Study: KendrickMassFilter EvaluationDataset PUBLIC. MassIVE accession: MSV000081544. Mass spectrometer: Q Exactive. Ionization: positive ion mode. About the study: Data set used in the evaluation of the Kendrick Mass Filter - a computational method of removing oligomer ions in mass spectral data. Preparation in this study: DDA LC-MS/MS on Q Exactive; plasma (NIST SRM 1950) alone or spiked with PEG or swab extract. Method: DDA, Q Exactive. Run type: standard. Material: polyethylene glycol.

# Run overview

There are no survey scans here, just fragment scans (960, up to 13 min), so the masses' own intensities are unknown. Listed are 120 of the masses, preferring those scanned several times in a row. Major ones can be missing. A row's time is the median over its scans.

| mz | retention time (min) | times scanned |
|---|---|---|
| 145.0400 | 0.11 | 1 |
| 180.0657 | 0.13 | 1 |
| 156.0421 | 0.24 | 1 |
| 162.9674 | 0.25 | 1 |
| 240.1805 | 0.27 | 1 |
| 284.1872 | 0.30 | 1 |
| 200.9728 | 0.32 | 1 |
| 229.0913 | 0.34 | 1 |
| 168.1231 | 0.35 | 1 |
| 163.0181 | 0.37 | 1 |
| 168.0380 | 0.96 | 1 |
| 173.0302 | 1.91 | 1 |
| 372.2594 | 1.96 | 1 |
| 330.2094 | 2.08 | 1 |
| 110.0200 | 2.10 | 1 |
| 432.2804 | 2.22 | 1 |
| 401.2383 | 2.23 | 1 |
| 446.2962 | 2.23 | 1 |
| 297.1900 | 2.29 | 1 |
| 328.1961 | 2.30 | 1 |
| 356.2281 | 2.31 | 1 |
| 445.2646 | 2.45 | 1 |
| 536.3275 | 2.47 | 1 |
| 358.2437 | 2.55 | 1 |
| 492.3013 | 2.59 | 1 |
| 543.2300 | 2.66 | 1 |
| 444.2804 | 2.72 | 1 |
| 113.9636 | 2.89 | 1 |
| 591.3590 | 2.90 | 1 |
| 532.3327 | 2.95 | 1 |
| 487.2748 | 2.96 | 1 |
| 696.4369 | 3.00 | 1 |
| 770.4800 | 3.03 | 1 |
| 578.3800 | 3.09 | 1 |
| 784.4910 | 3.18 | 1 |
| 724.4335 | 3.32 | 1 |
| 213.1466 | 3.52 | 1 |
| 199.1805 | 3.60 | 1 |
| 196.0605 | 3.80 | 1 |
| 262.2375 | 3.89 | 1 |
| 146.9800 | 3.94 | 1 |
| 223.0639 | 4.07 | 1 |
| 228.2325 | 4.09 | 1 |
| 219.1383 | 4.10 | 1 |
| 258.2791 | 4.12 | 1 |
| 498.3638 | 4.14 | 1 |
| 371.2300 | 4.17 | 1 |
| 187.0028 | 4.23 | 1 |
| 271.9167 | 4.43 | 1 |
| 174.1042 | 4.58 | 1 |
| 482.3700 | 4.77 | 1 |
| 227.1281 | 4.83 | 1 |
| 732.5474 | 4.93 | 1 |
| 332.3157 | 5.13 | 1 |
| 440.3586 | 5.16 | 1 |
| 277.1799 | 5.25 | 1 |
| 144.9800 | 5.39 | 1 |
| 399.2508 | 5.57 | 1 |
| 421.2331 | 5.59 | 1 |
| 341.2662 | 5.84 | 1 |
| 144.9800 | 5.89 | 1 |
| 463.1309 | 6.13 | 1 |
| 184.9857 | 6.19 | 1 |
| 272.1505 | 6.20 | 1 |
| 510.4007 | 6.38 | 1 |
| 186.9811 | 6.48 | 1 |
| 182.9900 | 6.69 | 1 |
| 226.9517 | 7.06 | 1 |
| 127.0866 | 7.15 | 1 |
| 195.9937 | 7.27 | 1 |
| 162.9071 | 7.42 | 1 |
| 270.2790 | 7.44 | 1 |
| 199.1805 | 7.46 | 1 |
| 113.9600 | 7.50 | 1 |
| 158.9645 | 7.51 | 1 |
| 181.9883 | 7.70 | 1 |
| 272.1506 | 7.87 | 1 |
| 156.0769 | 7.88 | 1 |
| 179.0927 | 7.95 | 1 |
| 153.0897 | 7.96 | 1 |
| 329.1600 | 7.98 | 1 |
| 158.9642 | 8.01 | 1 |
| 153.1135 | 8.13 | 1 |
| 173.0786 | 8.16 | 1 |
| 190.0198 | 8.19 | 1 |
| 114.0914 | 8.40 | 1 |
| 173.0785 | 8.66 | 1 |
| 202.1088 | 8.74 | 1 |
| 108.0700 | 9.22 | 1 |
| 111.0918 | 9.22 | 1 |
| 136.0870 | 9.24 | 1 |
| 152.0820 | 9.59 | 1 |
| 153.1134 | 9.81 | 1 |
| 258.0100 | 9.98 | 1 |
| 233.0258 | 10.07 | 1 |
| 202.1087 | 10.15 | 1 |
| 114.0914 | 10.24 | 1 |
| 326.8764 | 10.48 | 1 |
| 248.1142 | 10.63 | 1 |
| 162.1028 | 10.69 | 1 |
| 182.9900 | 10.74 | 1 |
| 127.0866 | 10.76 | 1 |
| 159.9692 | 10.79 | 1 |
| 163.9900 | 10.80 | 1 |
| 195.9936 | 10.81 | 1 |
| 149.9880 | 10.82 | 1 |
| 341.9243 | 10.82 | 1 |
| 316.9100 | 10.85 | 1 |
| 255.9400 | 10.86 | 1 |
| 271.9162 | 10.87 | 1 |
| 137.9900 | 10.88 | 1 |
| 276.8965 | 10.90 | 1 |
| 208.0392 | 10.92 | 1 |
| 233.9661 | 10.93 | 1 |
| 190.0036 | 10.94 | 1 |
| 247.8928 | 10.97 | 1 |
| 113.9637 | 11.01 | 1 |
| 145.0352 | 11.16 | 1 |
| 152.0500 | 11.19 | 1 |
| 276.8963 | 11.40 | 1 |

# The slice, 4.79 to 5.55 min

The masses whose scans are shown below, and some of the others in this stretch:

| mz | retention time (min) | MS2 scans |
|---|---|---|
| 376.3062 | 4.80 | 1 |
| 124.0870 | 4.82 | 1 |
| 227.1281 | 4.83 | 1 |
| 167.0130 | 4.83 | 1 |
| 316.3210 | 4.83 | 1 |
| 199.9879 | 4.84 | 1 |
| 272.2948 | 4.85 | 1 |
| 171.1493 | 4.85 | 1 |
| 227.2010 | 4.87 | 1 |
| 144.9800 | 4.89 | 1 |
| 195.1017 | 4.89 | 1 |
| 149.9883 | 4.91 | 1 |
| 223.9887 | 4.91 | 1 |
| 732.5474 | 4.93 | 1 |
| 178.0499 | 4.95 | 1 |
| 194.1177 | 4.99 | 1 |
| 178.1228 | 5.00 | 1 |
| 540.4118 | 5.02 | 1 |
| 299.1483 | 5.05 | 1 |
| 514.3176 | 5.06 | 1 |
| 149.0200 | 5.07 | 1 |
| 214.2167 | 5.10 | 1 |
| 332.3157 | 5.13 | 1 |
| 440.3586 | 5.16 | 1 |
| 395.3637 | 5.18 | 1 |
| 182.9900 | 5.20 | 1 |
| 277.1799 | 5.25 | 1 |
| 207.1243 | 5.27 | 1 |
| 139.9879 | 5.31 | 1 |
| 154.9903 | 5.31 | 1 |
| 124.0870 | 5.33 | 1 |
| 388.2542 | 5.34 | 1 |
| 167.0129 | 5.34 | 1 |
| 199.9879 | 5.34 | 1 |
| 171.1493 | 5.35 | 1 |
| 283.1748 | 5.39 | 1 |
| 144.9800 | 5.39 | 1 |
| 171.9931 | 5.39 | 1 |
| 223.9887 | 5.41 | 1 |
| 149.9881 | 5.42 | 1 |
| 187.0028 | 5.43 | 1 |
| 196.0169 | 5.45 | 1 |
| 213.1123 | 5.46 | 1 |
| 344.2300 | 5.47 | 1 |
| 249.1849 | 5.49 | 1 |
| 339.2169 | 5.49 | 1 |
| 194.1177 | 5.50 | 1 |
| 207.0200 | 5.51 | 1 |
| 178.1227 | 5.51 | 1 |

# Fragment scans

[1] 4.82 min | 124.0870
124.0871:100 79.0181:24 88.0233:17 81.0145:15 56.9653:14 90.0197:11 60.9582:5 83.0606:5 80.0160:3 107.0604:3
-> Ion formula probably C6H10N3+.

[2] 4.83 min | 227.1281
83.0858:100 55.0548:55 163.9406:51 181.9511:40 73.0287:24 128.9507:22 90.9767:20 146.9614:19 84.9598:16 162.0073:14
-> Tentatively 1,6-Bis(acryloyloxy)hexane, C=CC(=O)OCCCCCCOC(=O)C=C or a related isomer (C12H18O4, [M+H]+). Some main peaks are unassigned, so the spectrum may be mixed.

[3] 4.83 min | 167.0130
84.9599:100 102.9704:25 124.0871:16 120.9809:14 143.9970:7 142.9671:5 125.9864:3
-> Likely calcium adduct ion: CaC5H7N2O2+. (p = 0.89)

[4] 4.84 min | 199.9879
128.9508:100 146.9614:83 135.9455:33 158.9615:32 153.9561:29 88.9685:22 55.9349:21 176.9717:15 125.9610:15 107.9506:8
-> Likely inorganic or metal-containing ion. (p = 0.80)

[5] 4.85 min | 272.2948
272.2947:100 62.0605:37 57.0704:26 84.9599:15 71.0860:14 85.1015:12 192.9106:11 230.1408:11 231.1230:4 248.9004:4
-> Ion formula probably C17H38NO+. The call may need more than this one scan. (p = 0.81).
Possible structures for C17H37NO [M+H]+ (probability):
  CCCCCCCCCCCCCC(C)NCCO (in silico), p=0.09
  2-pentadecoxyethanamine, CCCCCCCCCCCCCCCOCCN, p=0.07
  other, p=0.84
Fragment ions:
  57.0704 = C4H9+
  62.0605 = C2H8NO+
  71.0860 = C5H11+
  85.1015 = C6H13+
  272.2947 = C17H38NO+ (precursor)

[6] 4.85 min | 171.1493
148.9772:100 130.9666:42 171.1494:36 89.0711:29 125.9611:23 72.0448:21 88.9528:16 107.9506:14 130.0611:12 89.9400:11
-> Ion formula probably C9H19N2O+. Some main peaks are unassigned, so the spectrum may be mixed.

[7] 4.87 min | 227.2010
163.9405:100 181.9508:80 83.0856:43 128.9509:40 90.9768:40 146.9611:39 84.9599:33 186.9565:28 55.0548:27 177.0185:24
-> C14H27O2+; most likely C14H26O2 as [M+H]+. No structure assigned. Some main peaks are unassigned, so the spectrum may be mixed.

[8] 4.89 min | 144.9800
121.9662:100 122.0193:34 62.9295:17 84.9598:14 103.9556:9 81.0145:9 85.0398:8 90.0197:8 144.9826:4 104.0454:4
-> Likely inorganic or metal-containing ion. (p = 0.80)

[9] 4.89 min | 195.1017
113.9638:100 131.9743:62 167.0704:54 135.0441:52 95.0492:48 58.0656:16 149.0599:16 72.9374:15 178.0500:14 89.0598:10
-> C11H15O3+; most likely C11H14O3 as [M+H]+. No structure assigned.

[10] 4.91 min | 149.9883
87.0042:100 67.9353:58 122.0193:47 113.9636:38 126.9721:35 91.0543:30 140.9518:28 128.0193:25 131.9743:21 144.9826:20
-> Unknown.

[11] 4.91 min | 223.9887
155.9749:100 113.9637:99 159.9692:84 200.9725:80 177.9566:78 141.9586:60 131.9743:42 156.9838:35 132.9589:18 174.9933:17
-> Likely inorganic or metal-containing ion. (p = 0.80)

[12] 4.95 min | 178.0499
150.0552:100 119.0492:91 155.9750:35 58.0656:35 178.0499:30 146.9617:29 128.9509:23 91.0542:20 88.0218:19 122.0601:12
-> Ion formula probably C9H8NO3+. (p = 0.62).
Fragment ions:
  91.0542 = C7H7+
  119.0492 = C8H7O+
  122.0601 = C7H8NO+
  150.0552 = C8H8NO2+
  178.0499 = C9H8NO3+ (precursor)

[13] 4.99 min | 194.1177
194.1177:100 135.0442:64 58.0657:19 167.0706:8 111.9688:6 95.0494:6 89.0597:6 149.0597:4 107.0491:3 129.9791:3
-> C11H16NO2+; most likely C11H16NO2 as [M]+. No structure assigned. (p = 0.86).
Possible structures for C11H16NO2 [M]+ (probability):
  (4-carboxyphenyl)methyl-trimethylazanium, C[N+](C)(C)Cc1ccc(C(=O)O)cc1, p=0.52
  (3-carboxyphenyl)methyl-trimethylazanium, C[N+](C)(C)Cc1cccc(C(=O)O)c1, p=0.06
  other, p=0.42
Fragment ions:
  58.0657 = C3H8N+
  95.0494 = C6H7O+
  107.0491 = C7H7O+
  135.0442 = C8H7O2+
  149.0597 = C9H9O2+
  194.1177 = C11H16NO2+ (precursor)

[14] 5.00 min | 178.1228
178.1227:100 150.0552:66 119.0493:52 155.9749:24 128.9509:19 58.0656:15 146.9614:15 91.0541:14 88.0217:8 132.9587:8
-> C11H16NO+; most likely C11H15NO as [M+H]+. No structure assigned.

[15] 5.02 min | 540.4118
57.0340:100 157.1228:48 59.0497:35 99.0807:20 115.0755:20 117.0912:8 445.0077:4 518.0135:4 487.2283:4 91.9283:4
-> C27H58NO9+; most likely C27H54O9 as [M+NH4]+. No structure assigned. (p = 0.88). Class: Organooxygen compounds.
Possible structures for C27H54O9 [M+NH4]+ (probability):
  C=CCOCC(C)OCC(C)OCC(C)OCC(C)OCC(C)OCC(C)OCC(C)OCC(C)O (in silico), p=0.19
  C=CCOC(C)COC(C)COC(C)COC(C)COC(C)COC(C)COC(C)COC(C)CO (in silico), p=0.03
  other, p=0.78
Fragment ions:
  57.0340 = C3H5O+
  59.0497 = C3H7O+
  99.0807 = C6H11O+
  115.0755 = C6H11O2+
  117.0912 = C6H13O2+
  157.1228 = C9H17O2+

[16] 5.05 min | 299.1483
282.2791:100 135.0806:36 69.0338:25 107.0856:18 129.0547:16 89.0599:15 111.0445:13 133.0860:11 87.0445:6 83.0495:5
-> Fragments with one fitting formula: 135.0806 C9H11O+, 133.0860 C6H13O3+, 129.0547 C6H9O3+, 111.0445 C6H7O2+, 107.0856 C8H11+, 89.0599 C4H9O2+, 87.0445 C4H7O2+, 69.0338 C4H5O+. Possible markers: 89.0599 (polyethylene glycol unit).

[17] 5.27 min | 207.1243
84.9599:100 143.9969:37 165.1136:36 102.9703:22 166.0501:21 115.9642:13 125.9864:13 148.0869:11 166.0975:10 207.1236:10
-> Ion formula probably C10H15N4O+. The call may need more than this one scan. Some main peaks are unassigned, so the spectrum may be mixed.

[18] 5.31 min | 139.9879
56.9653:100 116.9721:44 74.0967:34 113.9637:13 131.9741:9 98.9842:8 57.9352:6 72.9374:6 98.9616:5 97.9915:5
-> Likely inorganic or metal-containing ion. (p = 0.80)

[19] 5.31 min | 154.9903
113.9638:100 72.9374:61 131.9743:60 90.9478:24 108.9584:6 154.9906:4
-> Likely inorganic or metal-containing ion. (p = 0.80)

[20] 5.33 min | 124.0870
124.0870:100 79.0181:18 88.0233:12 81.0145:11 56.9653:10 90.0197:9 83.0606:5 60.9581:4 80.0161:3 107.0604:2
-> Ion formula probably C6H10N3+.

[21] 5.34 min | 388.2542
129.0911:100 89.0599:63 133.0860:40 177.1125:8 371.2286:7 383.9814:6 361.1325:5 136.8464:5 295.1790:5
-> [M+NH4]+ of C16H34O9, probably Octaethylene glycol, OCCOCCOCCOCCOCCOCCOCCOCCO. (p = 0.85).
Possible structures for C16H34O9 [M+NH4]+ (probability):
  Octaethylene glycol, OCCOCCOCCOCCOCCOCCOCCOCCO, p=0.85
  other, p=0.15
Fragment ions:
  89.0599 = C4H9O2+ (*CCOCCO)
  129.0911 = C7H13O2+
  133.0860 = C6H13O3+ (*CCOCCOCCO)
  177.1125 = C8H17O4+ (*CCOCCOCCOCCO)
  371.2286 = C16H35O9+

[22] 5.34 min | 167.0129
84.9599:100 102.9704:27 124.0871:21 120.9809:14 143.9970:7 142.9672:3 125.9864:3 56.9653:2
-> Likely calcium adduct ion: CaC5H7N2O2+. (p = 0.89)

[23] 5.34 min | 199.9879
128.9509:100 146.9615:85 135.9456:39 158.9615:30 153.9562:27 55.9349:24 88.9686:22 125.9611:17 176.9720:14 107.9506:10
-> Likely inorganic or metal-containing ion. (p = 0.80)

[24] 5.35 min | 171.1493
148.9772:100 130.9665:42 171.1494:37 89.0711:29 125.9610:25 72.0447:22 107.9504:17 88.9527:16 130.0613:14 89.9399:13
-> Ion formula probably C9H19N2O+. Some main peaks are unassigned, so the spectrum may be mixed.

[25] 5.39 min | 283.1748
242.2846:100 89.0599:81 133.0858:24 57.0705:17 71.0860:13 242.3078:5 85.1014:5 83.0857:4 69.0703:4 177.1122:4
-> Composition C12H27O7+; not identified further. (p = 1.00). Class: Organooxygen compounds. May be an in-source fragment.
Fragment ions:
  57.0705 = C4H9+
  69.0703 = C5H9+
  71.0860 = C5H11+
  83.0857 = C6H11+
  85.1014 = C6H13+
  89.0599 = C4H9O2+
  133.0858 = C6H13O3+

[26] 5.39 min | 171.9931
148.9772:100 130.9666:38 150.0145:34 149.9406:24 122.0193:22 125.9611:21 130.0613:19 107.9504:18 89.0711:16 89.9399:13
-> Likely inorganic or metal-containing ion. (p = 0.80)

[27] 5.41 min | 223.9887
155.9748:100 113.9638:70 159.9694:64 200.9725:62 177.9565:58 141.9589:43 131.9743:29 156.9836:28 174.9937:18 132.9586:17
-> Likely inorganic or metal-containing ion. (p = 0.80)

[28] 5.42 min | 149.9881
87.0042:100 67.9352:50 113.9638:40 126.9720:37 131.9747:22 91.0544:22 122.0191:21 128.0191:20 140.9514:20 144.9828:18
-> No confident match or formula.

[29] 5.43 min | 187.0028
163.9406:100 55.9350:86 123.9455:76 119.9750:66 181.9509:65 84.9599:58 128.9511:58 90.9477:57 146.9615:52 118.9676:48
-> Likely inorganic or metal-containing ion. (p = 0.80)

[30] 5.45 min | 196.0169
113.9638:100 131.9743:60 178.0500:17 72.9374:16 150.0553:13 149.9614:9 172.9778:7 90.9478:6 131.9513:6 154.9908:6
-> Likely inorganic or metal-containing ion. (p = 0.80)

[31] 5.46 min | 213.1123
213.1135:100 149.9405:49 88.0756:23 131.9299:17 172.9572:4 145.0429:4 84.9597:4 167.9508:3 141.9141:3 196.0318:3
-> Likely inorganic or metal-containing ion. (p = 0.80)

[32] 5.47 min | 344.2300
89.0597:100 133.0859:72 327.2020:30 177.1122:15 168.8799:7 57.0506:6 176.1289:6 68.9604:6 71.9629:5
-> Fragments with one fitting formula: 133.0859 C6H13O3+, 89.0597 C4H9O2+. Possible markers: 133.0859 (polyethylene glycol unit), 89.0597 (polyethylene glycol unit).

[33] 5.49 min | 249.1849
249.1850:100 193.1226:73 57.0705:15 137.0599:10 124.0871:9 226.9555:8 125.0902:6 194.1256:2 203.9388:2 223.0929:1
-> [M+H]+ of C16H24O2, probably 3',5'-Bis(tert-butyl)-4'-hydroxyacetophenone, CC(=O)c1cc(C(C)(C)C)c(O)c(C(C)(C)C)c1. (p = 0.70).
Possible structures for C16H24O2 [M+H]+ (probability):
  3',5'-Bis(tert-butyl)-4'-hydroxyacetophenone, CC(=O)c1cc(C(C)(C)C)c(O)c(C(C)(C)C)c1, p=0.70
  methyl 3,5-ditert-butylbenzoate, COC(=O)c1cc(C(C)(C)C)cc(C(C)(C)C)c1, p=0.06
  3,5-ditert-butyl-2-methoxybenzaldehyde, COc1c(C=O)cc(C(C)(C)C)cc1C(C)(C)C, p=0.04
  other, p=0.20
Fragment ions:
  57.0705 = C4H9+ (*C(C)(C)C)
  137.0599 = C8H9O2+
  193.1226 = C12H17O2+ (*c1cc(C(C)=O)cc(C(C)(C)C)c1O)
  249.1850 = C16H25O2+ (precursor)

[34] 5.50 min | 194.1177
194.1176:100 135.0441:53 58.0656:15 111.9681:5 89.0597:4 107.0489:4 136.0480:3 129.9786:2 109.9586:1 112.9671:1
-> C11H16NO2+; most likely C11H16NO2 as [M]+. No structure assigned. (p = 0.87).
Possible structures for C11H16NO2 [M]+ (probability):
  (4-carboxyphenyl)methyl-trimethylazanium, C[N+](C)(C)Cc1ccc(C(=O)O)cc1, p=0.52
  (3-carboxyphenyl)methyl-trimethylazanium, C[N+](C)(C)Cc1cccc(C(=O)O)c1, p=0.06
  other, p=0.42
Fragment ions:
  58.0656 = C3H8N+
  107.0489 = C7H7O+
  135.0441 = C8H7O2+
  194.1176 = C11H16NO2+ (precursor)

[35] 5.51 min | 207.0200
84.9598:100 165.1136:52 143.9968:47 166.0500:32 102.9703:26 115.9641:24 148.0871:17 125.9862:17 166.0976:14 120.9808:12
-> Likely calcium adduct ion: CaC8H9NO3+. (p = 0.66)

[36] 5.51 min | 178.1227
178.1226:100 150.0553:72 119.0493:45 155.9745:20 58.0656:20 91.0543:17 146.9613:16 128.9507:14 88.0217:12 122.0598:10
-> C11H16NO+; most likely C11H15NO as [M+H]+. No structure assigned.

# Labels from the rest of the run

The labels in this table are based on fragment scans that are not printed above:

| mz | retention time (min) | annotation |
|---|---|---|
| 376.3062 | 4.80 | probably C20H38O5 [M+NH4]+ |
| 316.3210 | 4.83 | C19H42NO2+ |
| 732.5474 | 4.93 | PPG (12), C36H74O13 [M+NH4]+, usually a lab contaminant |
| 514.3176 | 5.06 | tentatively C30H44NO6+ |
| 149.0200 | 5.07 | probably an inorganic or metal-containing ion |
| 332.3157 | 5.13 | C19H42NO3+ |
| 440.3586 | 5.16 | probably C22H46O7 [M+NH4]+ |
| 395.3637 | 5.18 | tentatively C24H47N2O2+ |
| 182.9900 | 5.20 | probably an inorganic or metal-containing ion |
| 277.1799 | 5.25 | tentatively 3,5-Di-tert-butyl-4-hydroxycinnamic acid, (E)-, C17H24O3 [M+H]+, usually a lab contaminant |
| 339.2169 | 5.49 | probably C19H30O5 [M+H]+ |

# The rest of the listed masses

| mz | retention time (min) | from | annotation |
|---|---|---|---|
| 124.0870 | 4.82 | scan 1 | tentatively C6H10N3+ |
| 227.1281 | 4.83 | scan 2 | tentatively 1,6-Bis(acryloyloxy)hexane or an isomer, C12H18O4 [M+H]+ (the spectrum may be mixed), usually a lab contaminant |
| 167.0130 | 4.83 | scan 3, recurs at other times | probably a calcium adduct ion (perhaps background, or a peak's tail) |
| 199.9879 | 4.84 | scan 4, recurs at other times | probably an inorganic or metal-containing ion (perhaps background, or a peak's tail) |
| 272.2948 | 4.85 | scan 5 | tentatively C17H38NO+ |
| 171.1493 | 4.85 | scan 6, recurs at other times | tentatively C9H19N2O+ (the spectrum may be mixed) (perhaps background, or a peak's tail) |
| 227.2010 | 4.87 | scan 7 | probably C14H26O2 [M+H]+ (the spectrum may be mixed) |
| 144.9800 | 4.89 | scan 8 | probably an inorganic or metal-containing ion |
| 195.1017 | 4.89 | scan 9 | probably C11H14O3 [M+H]+ |
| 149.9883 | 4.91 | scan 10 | no label |
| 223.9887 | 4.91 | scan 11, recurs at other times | probably an inorganic or metal-containing ion (perhaps background, or a peak's tail) |
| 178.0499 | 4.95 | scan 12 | tentatively C9H8NO3+ |
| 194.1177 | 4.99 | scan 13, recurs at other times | probably C11H16NO2 [M]+ (perhaps background, or a peak's tail) |
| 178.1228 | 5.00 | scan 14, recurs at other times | probably C11H15NO [M+H]+ (perhaps background, or a peak's tail) |
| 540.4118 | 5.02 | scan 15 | probably C27H54O9 [M+NH4]+ |
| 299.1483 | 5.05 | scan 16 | no label |
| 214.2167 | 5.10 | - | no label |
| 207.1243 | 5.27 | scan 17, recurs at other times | tentatively C10H15N4O+ (the spectrum may be mixed) (perhaps background, or a peak's tail) |
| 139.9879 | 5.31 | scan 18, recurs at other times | probably an inorganic or metal-containing ion (perhaps background, or a peak's tail) |
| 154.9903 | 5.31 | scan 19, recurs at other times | probably an inorganic or metal-containing ion (perhaps background, or a peak's tail) |
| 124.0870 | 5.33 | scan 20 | tentatively C6H10N3+ |
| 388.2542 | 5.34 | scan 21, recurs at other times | likely Octaethylene glycol, C16H34O9 [M+NH4]+, usually a lab contaminant (perhaps background, or a peak's tail) |
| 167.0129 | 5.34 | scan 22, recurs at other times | probably a calcium adduct ion (perhaps background, or a peak's tail) |
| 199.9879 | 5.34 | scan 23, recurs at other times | probably an inorganic or metal-containing ion (perhaps background, or a peak's tail) |
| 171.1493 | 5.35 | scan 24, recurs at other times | tentatively C9H19N2O+ (the spectrum may be mixed) (perhaps background, or a peak's tail) |
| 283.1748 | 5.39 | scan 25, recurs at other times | C12H27O7+ (perhaps background, or a peak's tail) |
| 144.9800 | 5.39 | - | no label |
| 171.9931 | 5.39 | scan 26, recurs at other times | probably an inorganic or metal-containing ion (perhaps background, or a peak's tail) |
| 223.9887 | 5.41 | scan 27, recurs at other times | probably an inorganic or metal-containing ion (perhaps background, or a peak's tail) |
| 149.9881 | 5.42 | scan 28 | no label |
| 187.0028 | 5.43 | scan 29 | probably an inorganic or metal-containing ion |
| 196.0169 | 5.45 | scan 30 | probably an inorganic or metal-containing ion |
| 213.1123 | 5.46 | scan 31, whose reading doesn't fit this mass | no label |
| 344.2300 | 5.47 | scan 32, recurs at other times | no label (perhaps background, or a peak's tail) |
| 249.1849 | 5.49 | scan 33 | likely 3',5'-Bis(tert-butyl)-4'-hydroxyacetophenone, C16H24O2 [M+H]+, usually a lab contaminant |
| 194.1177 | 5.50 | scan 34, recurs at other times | probably C11H16NO2 [M]+ (perhaps background, or a peak's tail) |
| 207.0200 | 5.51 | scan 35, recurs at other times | probably a calcium adduct ion (perhaps background, or a peak's tail) |
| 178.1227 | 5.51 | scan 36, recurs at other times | probably C11H15NO [M+H]+ (perhaps background, or a peak's tail) |